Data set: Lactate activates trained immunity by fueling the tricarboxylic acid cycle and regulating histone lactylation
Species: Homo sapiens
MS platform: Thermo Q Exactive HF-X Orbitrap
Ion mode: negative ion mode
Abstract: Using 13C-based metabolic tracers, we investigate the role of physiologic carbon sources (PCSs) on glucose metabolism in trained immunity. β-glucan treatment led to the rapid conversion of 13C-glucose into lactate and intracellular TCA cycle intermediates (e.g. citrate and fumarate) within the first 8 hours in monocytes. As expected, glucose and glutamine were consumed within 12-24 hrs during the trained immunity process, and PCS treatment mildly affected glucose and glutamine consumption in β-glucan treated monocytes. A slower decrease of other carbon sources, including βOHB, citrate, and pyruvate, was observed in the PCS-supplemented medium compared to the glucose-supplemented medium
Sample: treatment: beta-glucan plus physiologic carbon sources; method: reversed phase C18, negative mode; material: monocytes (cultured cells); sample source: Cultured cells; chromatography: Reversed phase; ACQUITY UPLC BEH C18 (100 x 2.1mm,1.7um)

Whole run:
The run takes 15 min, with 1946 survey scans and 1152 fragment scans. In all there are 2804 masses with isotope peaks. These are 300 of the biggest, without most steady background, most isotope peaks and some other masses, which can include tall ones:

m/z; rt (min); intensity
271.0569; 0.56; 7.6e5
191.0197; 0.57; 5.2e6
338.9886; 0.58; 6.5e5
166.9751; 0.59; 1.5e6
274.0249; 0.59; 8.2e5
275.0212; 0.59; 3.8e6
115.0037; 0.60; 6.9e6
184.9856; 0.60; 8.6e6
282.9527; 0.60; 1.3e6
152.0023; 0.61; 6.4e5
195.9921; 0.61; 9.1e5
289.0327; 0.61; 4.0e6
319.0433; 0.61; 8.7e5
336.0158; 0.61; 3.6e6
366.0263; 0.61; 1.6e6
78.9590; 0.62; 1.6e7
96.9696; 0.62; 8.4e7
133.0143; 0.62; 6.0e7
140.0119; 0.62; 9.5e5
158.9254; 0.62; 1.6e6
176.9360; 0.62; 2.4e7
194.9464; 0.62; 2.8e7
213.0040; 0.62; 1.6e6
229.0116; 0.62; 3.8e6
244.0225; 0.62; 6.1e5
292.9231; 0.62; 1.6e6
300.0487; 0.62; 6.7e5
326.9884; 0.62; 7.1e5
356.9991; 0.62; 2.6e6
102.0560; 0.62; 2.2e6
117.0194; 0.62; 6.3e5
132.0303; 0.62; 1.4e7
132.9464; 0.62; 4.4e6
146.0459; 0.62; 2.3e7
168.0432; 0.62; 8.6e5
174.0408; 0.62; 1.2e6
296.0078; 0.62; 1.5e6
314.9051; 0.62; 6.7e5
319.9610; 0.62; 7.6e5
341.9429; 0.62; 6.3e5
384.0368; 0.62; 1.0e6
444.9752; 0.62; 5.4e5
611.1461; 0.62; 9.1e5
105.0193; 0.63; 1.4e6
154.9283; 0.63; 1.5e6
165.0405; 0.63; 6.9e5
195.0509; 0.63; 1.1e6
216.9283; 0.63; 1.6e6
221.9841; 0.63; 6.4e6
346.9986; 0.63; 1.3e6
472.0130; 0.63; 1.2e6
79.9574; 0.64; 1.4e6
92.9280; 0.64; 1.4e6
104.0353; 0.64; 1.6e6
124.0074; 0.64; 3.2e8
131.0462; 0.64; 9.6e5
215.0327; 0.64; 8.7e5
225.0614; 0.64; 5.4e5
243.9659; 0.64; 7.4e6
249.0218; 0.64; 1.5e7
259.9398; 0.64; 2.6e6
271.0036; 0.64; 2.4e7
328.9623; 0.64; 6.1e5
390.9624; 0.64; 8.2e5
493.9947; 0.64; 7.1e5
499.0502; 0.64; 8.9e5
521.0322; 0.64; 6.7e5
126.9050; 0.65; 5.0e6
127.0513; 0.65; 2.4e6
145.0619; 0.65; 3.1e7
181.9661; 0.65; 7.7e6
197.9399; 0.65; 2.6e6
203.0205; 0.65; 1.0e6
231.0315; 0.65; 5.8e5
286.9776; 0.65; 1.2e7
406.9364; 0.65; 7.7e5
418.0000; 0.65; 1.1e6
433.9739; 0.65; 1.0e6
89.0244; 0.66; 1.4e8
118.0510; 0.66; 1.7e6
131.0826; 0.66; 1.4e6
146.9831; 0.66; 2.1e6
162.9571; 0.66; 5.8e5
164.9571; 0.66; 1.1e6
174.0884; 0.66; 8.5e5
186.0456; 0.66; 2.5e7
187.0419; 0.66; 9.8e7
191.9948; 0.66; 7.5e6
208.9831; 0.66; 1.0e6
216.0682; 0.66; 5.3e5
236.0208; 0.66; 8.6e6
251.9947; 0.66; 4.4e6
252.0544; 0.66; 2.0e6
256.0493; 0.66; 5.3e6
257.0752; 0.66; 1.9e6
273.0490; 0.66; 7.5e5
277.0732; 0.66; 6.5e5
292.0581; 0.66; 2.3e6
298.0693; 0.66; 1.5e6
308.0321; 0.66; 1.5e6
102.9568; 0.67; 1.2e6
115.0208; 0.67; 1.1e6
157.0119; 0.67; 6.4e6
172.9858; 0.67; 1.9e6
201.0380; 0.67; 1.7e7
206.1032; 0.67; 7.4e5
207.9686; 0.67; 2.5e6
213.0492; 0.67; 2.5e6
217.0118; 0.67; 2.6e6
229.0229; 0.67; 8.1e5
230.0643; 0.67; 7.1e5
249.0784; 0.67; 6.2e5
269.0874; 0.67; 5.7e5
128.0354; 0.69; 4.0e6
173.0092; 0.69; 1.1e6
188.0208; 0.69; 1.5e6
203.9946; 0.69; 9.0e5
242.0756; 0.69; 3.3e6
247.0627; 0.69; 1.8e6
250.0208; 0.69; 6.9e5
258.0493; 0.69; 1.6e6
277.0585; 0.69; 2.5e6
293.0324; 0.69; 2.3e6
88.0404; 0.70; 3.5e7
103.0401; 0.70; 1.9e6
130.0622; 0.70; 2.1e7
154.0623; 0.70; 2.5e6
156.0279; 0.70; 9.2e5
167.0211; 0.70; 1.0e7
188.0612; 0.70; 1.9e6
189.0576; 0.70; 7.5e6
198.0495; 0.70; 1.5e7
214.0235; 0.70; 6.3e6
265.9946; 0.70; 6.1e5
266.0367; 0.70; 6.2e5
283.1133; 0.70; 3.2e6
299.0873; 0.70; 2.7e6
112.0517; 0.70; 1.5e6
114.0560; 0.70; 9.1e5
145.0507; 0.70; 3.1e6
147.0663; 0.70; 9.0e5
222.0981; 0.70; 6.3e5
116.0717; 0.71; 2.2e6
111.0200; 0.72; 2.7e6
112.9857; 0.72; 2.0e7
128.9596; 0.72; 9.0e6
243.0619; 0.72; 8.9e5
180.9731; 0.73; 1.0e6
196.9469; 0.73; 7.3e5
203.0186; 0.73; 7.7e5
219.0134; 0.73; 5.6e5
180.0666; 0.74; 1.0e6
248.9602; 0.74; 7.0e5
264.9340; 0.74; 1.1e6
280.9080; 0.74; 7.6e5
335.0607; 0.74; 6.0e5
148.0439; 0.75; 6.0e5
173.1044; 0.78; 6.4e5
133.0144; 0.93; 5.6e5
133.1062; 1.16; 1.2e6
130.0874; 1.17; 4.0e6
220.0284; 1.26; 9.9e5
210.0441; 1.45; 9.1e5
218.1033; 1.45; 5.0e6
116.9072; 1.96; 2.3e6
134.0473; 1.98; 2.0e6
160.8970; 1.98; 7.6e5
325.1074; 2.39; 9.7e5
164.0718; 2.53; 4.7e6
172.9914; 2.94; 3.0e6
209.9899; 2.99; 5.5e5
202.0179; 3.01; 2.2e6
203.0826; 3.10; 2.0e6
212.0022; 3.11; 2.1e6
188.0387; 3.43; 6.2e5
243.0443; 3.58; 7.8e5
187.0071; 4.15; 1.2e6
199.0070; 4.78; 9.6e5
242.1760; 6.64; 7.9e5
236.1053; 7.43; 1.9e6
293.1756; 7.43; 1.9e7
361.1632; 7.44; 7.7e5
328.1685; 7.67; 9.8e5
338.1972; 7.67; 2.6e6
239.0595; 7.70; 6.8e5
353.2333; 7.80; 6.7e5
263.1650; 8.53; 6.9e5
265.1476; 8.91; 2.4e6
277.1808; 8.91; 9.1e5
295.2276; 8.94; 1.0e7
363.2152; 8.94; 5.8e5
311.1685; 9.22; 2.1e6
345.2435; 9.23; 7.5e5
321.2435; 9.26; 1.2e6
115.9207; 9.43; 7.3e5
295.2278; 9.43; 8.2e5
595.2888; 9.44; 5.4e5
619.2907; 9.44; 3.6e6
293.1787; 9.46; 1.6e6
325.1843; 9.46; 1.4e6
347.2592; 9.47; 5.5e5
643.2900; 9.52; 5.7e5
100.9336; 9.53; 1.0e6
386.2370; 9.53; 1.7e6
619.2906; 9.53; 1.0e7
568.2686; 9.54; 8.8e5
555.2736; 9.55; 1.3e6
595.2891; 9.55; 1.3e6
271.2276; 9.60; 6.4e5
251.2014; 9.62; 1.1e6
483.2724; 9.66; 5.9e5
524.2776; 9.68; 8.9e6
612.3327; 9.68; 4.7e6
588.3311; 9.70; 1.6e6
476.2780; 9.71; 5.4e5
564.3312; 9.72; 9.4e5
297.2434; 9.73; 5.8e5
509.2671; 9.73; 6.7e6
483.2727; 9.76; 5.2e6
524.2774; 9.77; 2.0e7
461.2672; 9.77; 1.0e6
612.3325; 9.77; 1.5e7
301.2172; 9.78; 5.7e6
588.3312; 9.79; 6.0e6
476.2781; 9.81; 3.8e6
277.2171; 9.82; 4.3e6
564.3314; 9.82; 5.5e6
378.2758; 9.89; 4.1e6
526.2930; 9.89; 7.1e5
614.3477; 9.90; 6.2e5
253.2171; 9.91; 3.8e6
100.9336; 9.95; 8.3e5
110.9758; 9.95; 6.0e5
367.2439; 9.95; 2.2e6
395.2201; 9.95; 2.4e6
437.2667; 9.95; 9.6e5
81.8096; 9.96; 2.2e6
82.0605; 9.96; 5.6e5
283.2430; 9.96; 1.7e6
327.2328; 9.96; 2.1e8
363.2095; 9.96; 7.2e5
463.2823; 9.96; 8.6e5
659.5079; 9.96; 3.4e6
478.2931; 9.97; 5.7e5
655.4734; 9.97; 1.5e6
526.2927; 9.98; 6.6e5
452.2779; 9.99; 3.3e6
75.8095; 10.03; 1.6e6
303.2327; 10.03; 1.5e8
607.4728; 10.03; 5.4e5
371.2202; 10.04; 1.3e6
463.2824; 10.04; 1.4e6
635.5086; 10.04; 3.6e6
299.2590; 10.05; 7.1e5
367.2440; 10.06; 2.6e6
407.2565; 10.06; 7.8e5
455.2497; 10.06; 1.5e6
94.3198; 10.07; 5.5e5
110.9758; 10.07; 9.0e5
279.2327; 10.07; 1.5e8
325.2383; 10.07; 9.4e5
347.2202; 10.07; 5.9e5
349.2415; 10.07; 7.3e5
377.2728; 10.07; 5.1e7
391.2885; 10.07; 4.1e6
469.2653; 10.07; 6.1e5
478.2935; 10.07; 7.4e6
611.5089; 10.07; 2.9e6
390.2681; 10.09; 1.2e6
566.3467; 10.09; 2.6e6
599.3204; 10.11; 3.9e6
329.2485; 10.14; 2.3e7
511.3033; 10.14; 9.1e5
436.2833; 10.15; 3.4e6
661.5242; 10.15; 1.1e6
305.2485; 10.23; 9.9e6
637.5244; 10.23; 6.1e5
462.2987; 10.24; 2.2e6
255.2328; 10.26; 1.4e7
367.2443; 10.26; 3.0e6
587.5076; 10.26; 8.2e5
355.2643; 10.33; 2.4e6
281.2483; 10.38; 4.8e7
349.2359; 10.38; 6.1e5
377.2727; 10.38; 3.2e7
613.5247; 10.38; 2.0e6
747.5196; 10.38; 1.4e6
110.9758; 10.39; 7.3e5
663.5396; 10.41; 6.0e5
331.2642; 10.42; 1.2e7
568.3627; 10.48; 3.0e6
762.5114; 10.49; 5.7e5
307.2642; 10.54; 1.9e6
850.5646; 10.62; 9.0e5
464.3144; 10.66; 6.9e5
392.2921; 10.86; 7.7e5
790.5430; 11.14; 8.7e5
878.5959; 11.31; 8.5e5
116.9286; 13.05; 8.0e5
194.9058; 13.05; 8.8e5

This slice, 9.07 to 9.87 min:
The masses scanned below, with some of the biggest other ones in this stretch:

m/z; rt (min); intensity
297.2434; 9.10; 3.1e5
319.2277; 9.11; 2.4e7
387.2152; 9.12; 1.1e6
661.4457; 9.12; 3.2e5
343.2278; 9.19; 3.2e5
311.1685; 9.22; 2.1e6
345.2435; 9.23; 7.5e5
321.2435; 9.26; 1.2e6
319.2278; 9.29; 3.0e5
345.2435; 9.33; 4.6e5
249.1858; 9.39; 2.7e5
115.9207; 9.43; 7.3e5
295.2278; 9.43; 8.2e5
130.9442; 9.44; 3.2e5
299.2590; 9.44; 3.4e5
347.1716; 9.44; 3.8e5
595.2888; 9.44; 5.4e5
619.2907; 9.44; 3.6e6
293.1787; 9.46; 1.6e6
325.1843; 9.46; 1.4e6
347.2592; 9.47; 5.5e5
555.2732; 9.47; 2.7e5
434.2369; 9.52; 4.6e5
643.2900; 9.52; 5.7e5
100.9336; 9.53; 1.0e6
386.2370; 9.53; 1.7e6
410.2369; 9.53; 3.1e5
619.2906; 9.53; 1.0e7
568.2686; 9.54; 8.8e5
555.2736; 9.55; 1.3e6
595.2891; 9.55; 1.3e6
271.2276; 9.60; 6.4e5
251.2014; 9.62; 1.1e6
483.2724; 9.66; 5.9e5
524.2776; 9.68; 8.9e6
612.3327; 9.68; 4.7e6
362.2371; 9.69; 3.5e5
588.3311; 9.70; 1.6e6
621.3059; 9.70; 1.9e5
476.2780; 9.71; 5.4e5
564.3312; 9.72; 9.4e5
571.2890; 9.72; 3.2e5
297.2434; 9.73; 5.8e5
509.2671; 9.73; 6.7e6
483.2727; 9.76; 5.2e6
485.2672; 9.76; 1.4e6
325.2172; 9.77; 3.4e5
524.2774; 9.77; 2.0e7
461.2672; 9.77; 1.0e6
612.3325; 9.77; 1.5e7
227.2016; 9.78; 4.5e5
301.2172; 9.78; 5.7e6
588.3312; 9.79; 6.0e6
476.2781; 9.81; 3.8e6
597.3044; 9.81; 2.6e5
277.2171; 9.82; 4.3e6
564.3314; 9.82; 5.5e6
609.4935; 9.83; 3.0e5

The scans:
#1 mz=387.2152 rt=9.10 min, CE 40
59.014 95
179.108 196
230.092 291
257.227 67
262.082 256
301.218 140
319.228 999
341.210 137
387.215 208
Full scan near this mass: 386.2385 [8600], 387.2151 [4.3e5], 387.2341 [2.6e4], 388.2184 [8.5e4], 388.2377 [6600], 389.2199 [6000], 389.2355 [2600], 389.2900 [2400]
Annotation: Composition C21H32NaO5-; not identified further. This ion alone may not settle the call.
Fragment ions: 59.014 = C2H3O2-; 179.108 = C11H15O2-; 230.092 = C12H15NaO3-•; 257.227 = C19H29-; 262.082 = C12H15NaO5-•; 301.218 = C20H29O2- loss of CH3NaO3; 319.228 = C20H31O3- loss of CHNaO2; 341.210 = C20H30NaO3- loss of CH2O2; 387.215 = precursor

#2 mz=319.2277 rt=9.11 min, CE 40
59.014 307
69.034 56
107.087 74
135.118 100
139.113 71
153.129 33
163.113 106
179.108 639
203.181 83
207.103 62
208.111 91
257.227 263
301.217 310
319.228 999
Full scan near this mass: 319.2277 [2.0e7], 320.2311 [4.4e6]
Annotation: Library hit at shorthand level: FA 20:4;O | C20H32O3 | [M-H]-.
Fragment ions: 59.014 = C2H3O2-; 69.034 = C4H5O-; 107.087 = C8H11-; 135.118 = C10H15-; 139.113 = C9H15O-; 153.129 = C10H17O-; 163.113 = C11H15O-; 179.108 = C11H15O2-; 203.181 = C15H23-; 207.103 = C12H15O3-; 208.111 = C12H16O3-•; 257.227 = C19H29- loss of CH2O3; 301.217 = C20H29O2- loss of H2O; 319.228 = precursor

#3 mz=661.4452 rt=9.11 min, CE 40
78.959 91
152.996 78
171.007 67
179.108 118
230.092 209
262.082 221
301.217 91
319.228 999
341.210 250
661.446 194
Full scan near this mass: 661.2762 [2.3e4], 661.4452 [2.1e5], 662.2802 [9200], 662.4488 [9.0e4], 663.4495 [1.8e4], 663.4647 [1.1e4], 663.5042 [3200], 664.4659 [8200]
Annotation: Appears at about the same time as scan 2, and together they fit one molecule, C20H32O3, as [M-H]- there and [2M+Na-2H]- here. Going by this scan only: Best ion formula, uncertain: C35H66O9P-.
Fragment ions: 78.959 = O3P-; 152.996 = C3H6O5P-; 171.007 = C3H8O6P-; 179.108 = C11H15O2-; 301.217 = C20H29O2-; 319.228 = C20H31O3-; 341.210 = C15H34O6P-; 661.446 = precursor

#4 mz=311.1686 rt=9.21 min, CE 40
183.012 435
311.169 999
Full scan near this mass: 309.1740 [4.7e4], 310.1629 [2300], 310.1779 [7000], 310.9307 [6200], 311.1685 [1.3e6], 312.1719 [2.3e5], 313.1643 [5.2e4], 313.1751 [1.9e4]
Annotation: Ion C17H27O3S-, likely [M-H]- of C17H28O3S; structure open.
Ranked candidates for C17H28O3S [M-H]-: 13% 4-undecan-3-ylbenzenesulfonic acid, CCCCCCCCC(CC)c1ccc(S(=O)(=O)O)cc1; 11% 4-undecan-6-ylbenzenesulfonic acid, CCCCCC(CCCCC)c1ccc(S(=O)(=O)O)cc1; 7% C11-LAS, CCCCCCC(CCCC)c1ccc(S(=O)(=O)O)cc1; 7% 4-undecan-2-ylbenzenesulfonic acid, CCCCCCCCCC(C)c1ccc(S(=O)(=O)O)cc1; 62% not listed
Fragment ions: 183.012 = C8H7O3S-; 311.169 = precursor

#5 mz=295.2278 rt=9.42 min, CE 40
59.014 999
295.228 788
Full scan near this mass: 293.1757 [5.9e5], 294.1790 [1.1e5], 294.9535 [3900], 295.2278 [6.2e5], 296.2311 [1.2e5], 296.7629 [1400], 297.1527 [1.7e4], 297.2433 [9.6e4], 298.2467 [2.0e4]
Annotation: Best ion formula, uncertain: C18H31O3-.
Fragment ions: 59.014 = C2H3O2-; 295.228 = precursor

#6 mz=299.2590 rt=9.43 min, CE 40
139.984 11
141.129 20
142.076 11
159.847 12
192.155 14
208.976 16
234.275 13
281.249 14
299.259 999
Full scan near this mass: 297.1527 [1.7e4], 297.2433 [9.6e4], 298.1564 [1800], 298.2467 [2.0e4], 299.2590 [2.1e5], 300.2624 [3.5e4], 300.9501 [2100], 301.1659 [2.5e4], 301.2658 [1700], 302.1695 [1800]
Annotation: Composition C18H35O3-; not identified further.

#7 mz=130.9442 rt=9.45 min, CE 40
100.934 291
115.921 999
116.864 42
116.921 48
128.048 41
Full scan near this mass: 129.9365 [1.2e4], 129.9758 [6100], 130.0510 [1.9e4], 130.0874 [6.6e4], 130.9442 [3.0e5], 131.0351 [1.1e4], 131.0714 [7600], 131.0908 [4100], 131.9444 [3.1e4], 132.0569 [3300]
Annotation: Reads as inorganic or metal-containing ion.

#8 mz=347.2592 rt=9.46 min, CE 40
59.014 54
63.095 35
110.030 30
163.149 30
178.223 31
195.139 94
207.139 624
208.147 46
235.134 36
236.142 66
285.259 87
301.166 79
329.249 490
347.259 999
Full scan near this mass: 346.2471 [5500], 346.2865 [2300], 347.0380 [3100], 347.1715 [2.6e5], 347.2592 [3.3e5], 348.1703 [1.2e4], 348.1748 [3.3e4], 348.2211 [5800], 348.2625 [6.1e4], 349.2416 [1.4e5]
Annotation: Ion C22H35O3-, likely [M-H]- of C22H36O3; structure open. Class: Fatty Acyls.
Fragment ions: 59.014 = C2H3O2-; 163.149 = C12H19-; 195.139 = C12H19O2-; 207.139 = C13H19O2-; 235.134 = C14H19O3-; 236.142 = C14H20O3-•; 285.259 = C21H33- loss of CH2O3; 329.249 = C22H33O2- loss of H2O; 347.259 = precursor

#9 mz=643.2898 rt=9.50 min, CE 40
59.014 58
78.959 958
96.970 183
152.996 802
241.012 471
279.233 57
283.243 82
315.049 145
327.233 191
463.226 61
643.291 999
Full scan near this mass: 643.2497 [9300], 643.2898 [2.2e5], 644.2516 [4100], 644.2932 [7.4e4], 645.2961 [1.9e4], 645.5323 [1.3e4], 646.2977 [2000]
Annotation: [M-H]- of LPI 22:6, C31H49O12P (rule-based lipid annotation).
Fragment ions: 59.014 = C2H3O2-; 78.959 = O3P-; 96.970 = H2O4P-; 152.996 = C3H6O5P-; 241.012 = C6H10O8P-; 279.233 = C18H31O2-; 283.243 = C21H31-; 315.049 = C9H16O10P-; 327.233 = C22H31O2-; 463.226 = C25H36O6P-; 643.291 = precursor

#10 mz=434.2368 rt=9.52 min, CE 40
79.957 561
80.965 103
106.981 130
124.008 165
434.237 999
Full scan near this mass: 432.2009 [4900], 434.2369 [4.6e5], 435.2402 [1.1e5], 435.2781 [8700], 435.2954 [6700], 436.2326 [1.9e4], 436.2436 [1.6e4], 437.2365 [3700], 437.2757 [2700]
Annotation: Composition C24H36NO4S-; not identified further. Class: Fatty Acyls.
Fragment ions: 80.965 = HO3S-; 106.981 = C2H3O3S-; 124.008 = C2H6NO3S-; 434.237 = precursor

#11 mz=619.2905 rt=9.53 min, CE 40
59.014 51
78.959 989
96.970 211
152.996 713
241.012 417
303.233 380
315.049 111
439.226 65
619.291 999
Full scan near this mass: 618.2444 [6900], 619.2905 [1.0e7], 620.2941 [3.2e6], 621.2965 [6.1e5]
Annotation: Fragments are those of a lysophosphatidylinositol. Mass fits LPI 20:4, C29H49O12P, as [M-H]-.
Fragment ions: 59.014 = C2H3O2-; 78.959 = O3P-; 96.970 = H2O4P-; 152.996 = C3H6O5P-; 241.012 = C6H10O8P-; 303.233 = C20H31O2-; 315.049 = C9H16O10P-; 439.226 = C23H36O6P-; 619.291 = precursor

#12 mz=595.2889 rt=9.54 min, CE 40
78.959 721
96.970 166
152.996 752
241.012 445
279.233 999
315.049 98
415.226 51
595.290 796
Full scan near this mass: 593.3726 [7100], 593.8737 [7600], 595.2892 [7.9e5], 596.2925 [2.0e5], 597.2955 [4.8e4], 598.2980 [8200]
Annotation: lysophosphatidylinositol; LPI 18:2; C27H49O12P; [M-H]-.
Fragment ions: 78.959 = O3P-; 96.970 = H2O4P-; 152.996 = C3H6O5P-; 241.012 = C6H10O8P-; 279.233 = C18H31O2-; 315.049 = C9H16O10P-; 415.226 = C21H36O6P-; 595.290 = precursor

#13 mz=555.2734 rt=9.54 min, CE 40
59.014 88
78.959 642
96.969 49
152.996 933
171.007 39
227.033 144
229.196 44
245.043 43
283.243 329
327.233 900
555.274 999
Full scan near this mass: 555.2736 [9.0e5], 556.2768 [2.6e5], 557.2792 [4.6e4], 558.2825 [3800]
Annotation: [M-H]- of LPG 22:6, C28H45O9P (rule-based lipid annotation).
Fragment ions: 59.014 = C2H3O2-; 78.959 = O3P-; 96.969 = H2O4P-; 152.996 = C3H6O5P-; 171.007 = C3H8O6P-; 227.033 = C6H12O7P-; 229.196 = C17H25-; 245.043 = C6H14O8P-; 283.243 = C21H31-; 327.233 = C22H31O2-; 555.274 = precursor

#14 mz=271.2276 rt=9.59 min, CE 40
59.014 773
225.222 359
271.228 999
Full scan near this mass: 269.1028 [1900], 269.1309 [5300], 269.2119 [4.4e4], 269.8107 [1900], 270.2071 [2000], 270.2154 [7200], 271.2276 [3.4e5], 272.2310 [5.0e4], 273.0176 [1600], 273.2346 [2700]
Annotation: Composition C16H31O3-; not identified further.
Fragment ions: 59.014 = C2H3O2-; 225.222 = C15H29O- loss of CH2O2; 271.228 = precursor

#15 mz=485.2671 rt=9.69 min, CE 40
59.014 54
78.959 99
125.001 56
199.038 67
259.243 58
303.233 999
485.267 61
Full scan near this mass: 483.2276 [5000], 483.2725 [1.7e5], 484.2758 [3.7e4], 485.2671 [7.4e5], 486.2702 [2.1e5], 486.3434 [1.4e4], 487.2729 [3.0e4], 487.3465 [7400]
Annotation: Ion C25H42O7P-, likely [M-H]- of C25H43O7P; structure open.
Ranked candidates for C25H43O7P [M-H]-: 10% CCCCCC=CCC=CCC=CCC=CCCCC(=O)OCC(O)COP(=O)(O)OCC (in silico); 7% CCCCCC=CCC=CCC=CCC=CCCCC(=O)OC(CO)COP(=O)(O)OCC (in silico); 83% not listed
Fragment ions: 59.014 = C2H3O2-; 78.959 = O3P-; 125.001 = C2H6O4P-; 199.038 = C5H12O6P-; 259.243 = C19H31-; 303.233 = C20H31O2-; 485.267 = precursor

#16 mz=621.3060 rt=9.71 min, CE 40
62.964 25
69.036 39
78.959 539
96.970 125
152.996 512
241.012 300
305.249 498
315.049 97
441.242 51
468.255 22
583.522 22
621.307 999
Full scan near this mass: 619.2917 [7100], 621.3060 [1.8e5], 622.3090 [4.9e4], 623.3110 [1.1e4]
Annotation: [M-H]- of LPI 20:3, C29H51O12P (rule-based lipid annotation).
Fragment ions: 78.959 = O3P-; 96.970 = H2O4P-; 152.996 = C3H6O5P-; 241.012 = C6H10O8P-; 305.249 = C20H33O2-; 315.049 = C9H16O10P-; 441.242 = C23H38O6P-; 621.307 = precursor

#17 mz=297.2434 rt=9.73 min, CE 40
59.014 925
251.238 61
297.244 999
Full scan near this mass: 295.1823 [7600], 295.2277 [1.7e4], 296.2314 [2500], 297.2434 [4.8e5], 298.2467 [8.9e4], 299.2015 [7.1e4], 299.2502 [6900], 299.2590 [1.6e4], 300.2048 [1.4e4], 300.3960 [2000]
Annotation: Composition C18H33O3-; not identified further. Class: Fatty Acyls.
Fragment ions: 59.014 = C2H3O2-; 251.238 = C17H31O- loss of CH2O2; 297.244 = precursor

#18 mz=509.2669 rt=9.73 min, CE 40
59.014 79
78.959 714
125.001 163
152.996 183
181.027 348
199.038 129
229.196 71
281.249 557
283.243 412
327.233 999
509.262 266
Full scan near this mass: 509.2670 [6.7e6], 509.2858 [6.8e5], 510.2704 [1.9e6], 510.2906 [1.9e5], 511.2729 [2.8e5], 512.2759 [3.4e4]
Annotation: Best ion formula, uncertain: C27H42O7P-.
Fragment ions: 59.014 = C2H3O2-; 78.959 = O3P-; 125.001 = C2H6O4P-; 152.996 = C3H6O5P-; 181.027 = C5H10O5P-; 199.038 = C5H12O6P-; 229.196 = C17H25-; 281.249 = C18H33O2-; 283.243 = C21H31-; 327.233 = C22H31O2-; 509.262 = precursor

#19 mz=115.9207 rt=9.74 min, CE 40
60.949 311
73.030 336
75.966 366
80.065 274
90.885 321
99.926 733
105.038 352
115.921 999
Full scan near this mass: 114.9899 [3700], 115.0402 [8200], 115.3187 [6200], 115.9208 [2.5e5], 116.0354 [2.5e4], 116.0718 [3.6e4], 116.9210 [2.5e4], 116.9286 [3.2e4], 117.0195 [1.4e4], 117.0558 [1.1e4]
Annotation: Reads as inorganic or metal-containing ion.

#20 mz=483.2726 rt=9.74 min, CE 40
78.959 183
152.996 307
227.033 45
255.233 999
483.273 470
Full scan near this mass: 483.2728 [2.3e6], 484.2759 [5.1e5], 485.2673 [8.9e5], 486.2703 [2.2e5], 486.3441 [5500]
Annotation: lysophosphatidylglycerol; LPG 16:0; C22H45O9P; [M-H]-.
Fragment ions: 78.959 = O3P-; 152.996 = C3H6O5P-; 227.033 = C6H12O7P-; 255.233 = C16H31O2-; 483.273 = precursor

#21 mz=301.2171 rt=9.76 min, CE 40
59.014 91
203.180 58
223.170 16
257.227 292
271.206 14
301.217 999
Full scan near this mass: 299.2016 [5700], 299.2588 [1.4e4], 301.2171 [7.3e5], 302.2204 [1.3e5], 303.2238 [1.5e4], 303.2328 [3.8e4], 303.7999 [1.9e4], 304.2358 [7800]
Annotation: Level 3: C20H30O2 | [M-H]- | FA 20:5 or isomer.
Fragment ions: 59.014 = C2H3O2-; 203.180 = C15H23- loss of C5H6O2; 257.227 = C19H29- loss of CO2; 301.217 = precursor

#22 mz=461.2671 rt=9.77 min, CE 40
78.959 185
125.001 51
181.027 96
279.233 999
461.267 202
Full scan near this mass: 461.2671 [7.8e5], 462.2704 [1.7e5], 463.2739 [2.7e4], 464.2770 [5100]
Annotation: Ion C23H42O7P-, likely [M-H]- of C23H43O7P; structure open.
Ranked candidates for C23H43O7P [M-H]-: 50% CCCCCC=CCC=CCCCCCCCC(=O)OCC(O)COP(=O)(O)OCC; 4% CCCCCC=CCC=CCCCCCCCC(=O)OC(CO)COP(=O)(O)OCC (in silico); 46% not listed
Fragment ions: 78.959 = O3P-; 125.001 = C2H6O4P-; 181.027 = C5H10O5P-; 279.233 = C18H31O2-; 461.267 = precursor

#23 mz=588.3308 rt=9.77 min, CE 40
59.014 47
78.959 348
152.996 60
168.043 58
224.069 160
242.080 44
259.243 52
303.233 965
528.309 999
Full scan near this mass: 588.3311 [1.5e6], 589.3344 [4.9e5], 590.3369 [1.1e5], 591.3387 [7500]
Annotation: LPC 20:4, C28H50NO7P, [M+HCOO]-; lysophosphatidylcholine by its class-specific fragments.
Fragment ions: 59.014 = C2H3O2-; 78.959 = O3P-; 152.996 = C3H6O5P-; 168.043 = C4H11NO4P-; 224.069 = C7H15NO5P-; 242.080 = C7H17NO6P-; 259.243 = C19H31-; 303.233 = C20H31O2-; 528.309 = C27H47NO7P- loss of C2H4O2

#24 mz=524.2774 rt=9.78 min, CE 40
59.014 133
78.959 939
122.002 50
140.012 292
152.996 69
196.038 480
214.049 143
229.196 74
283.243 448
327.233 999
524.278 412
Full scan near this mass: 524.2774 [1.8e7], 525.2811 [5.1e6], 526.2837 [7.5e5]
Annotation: [M-H]- of LPE 22:6, C27H44NO7P (rule-based lipid annotation). Double-bond position and branching are not determined.
Fragment ions: 59.014 = C2H3O2-; 78.959 = O3P-; 122.002 = C2H5NO3P-; 140.012 = C2H7NO4P-; 152.996 = C3H6O5P-; 196.038 = C5H11NO5P-; 214.049 = C5H13NO6P-; 229.196 = C17H25-; 283.243 = C21H31-; 327.233 = C22H31O2-; 524.278 = precursor

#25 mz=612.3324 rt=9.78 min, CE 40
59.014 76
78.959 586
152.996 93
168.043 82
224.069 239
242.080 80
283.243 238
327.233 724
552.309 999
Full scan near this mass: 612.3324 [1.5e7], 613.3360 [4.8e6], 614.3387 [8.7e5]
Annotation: LPC 22:6, C30H50NO7P, [M+HCOO]-; lysophosphatidylcholine by its class-specific fragments.
Fragment ions: 59.014 = C2H3O2-; 78.959 = O3P-; 152.996 = C3H6O5P-; 168.043 = C4H11NO4P-; 224.069 = C7H15NO5P-; 242.080 = C7H17NO6P-; 283.243 = C21H31-; 327.233 = C22H31O2-; 552.309 = C29H47NO7P- loss of C2H4O2

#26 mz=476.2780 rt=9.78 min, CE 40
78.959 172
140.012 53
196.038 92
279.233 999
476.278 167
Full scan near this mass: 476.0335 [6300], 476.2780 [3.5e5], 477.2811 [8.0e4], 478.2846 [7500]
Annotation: lysophosphatidylethanolamine; LPE 18:2; C23H44NO7P; [M-H]-.
Fragment ions: 78.959 = O3P-; 140.012 = C2H7NO4P-; 196.038 = C5H11NO5P-; 279.233 = C18H31O2-; 476.278 = precursor

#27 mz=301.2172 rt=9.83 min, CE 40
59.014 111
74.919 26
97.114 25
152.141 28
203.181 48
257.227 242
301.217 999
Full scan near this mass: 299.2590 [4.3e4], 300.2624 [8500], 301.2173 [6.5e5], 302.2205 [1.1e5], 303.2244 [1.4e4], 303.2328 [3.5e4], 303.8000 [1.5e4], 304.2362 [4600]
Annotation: Probably FA 20:5, C20H30O2, as [M-H]-.
Fragment ions: 59.014 = C2H3O2-; 203.181 = C15H23- loss of C5H6O2; 257.227 = C19H29- loss of CO2; 301.217 = precursor

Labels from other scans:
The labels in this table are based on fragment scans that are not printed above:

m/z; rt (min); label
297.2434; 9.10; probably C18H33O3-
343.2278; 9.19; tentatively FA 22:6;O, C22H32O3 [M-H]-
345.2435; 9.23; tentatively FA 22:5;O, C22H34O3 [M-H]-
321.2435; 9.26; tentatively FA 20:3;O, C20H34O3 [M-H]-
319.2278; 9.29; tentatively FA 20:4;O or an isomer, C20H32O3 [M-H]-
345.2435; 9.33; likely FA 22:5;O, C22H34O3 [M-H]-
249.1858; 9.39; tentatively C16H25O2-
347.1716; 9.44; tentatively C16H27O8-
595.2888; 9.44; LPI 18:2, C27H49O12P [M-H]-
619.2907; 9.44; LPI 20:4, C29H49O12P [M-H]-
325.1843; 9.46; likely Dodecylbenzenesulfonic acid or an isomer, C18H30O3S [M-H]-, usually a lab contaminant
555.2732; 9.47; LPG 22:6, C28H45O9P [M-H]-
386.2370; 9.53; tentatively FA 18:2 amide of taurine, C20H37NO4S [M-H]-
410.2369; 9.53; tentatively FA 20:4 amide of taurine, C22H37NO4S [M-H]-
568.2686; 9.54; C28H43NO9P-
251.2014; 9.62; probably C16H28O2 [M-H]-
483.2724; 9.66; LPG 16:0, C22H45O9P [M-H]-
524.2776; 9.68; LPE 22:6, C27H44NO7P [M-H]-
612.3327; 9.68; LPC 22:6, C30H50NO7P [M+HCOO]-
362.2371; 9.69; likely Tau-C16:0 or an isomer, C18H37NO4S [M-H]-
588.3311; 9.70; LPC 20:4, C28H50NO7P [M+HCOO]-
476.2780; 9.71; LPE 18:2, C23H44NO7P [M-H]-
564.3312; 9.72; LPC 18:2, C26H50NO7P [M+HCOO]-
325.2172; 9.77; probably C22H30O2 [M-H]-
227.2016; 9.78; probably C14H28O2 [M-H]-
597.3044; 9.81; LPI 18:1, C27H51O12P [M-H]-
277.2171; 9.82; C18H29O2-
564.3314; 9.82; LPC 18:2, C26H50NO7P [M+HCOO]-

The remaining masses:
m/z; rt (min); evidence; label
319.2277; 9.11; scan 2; putatively FA 20:4;O, C20H32O3 [M-H]-
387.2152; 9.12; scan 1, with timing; probably [M-H+HCOONa]- of the molecule that gives 319.2277 (putatively FA 20:4;O)
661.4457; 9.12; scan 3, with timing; tentatively C35H66O9P-, though it may just be [2M+Na-2H]- of the molecule that gives 319.2277 (putatively FA 20:4;O)
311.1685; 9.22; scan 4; probably C17H28O3S [M-H]-
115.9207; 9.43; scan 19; probably an inorganic or metal-containing ion
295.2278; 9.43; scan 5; tentatively C18H31O3-
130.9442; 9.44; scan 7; probably an inorganic or metal-containing ion
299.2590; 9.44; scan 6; probably C18H35O3-
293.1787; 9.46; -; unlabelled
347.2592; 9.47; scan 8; probably C22H36O3 [M-H]-
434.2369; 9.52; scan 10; C24H36NO4S-
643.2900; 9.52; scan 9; LPI 22:6, C31H49O12P [M-H]-
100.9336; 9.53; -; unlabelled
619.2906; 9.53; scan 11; LPI 20:4, C29H49O12P [M-H]-
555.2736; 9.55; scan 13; LPG 22:6, C28H45O9P [M-H]-
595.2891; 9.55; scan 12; LPI 18:2, C27H49O12P [M-H]-
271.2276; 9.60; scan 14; C16H31O3-
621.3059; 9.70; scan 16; LPI 20:3, C29H51O12P [M-H]-
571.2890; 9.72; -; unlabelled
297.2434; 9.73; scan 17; C18H33O3-
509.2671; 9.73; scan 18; tentatively C27H42O7P-
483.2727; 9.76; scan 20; LPG 16:0, C22H45O9P [M-H]-
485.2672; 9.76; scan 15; probably C25H43O7P [M-H]-
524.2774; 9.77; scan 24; LPE 22:6, C27H44NO7P [M-H]-
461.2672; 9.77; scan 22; probably C23H43O7P [M-H]-
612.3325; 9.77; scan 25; LPC 22:6, C30H50NO7P [M+HCOO]-
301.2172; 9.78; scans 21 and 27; likely FA 20:5, C20H30O2 [M-H]-
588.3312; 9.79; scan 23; LPC 20:4, C28H50NO7P [M+HCOO]-
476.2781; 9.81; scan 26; LPE 18:2, C23H44NO7P [M-H]-
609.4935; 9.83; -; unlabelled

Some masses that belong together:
- At 9.11 min, 2 masses probably come from one molecule, putatively FA 20:4;O (C20H32O3): 319.2277 [M-H]- and 387.2152 [M-H+HCOONa]-.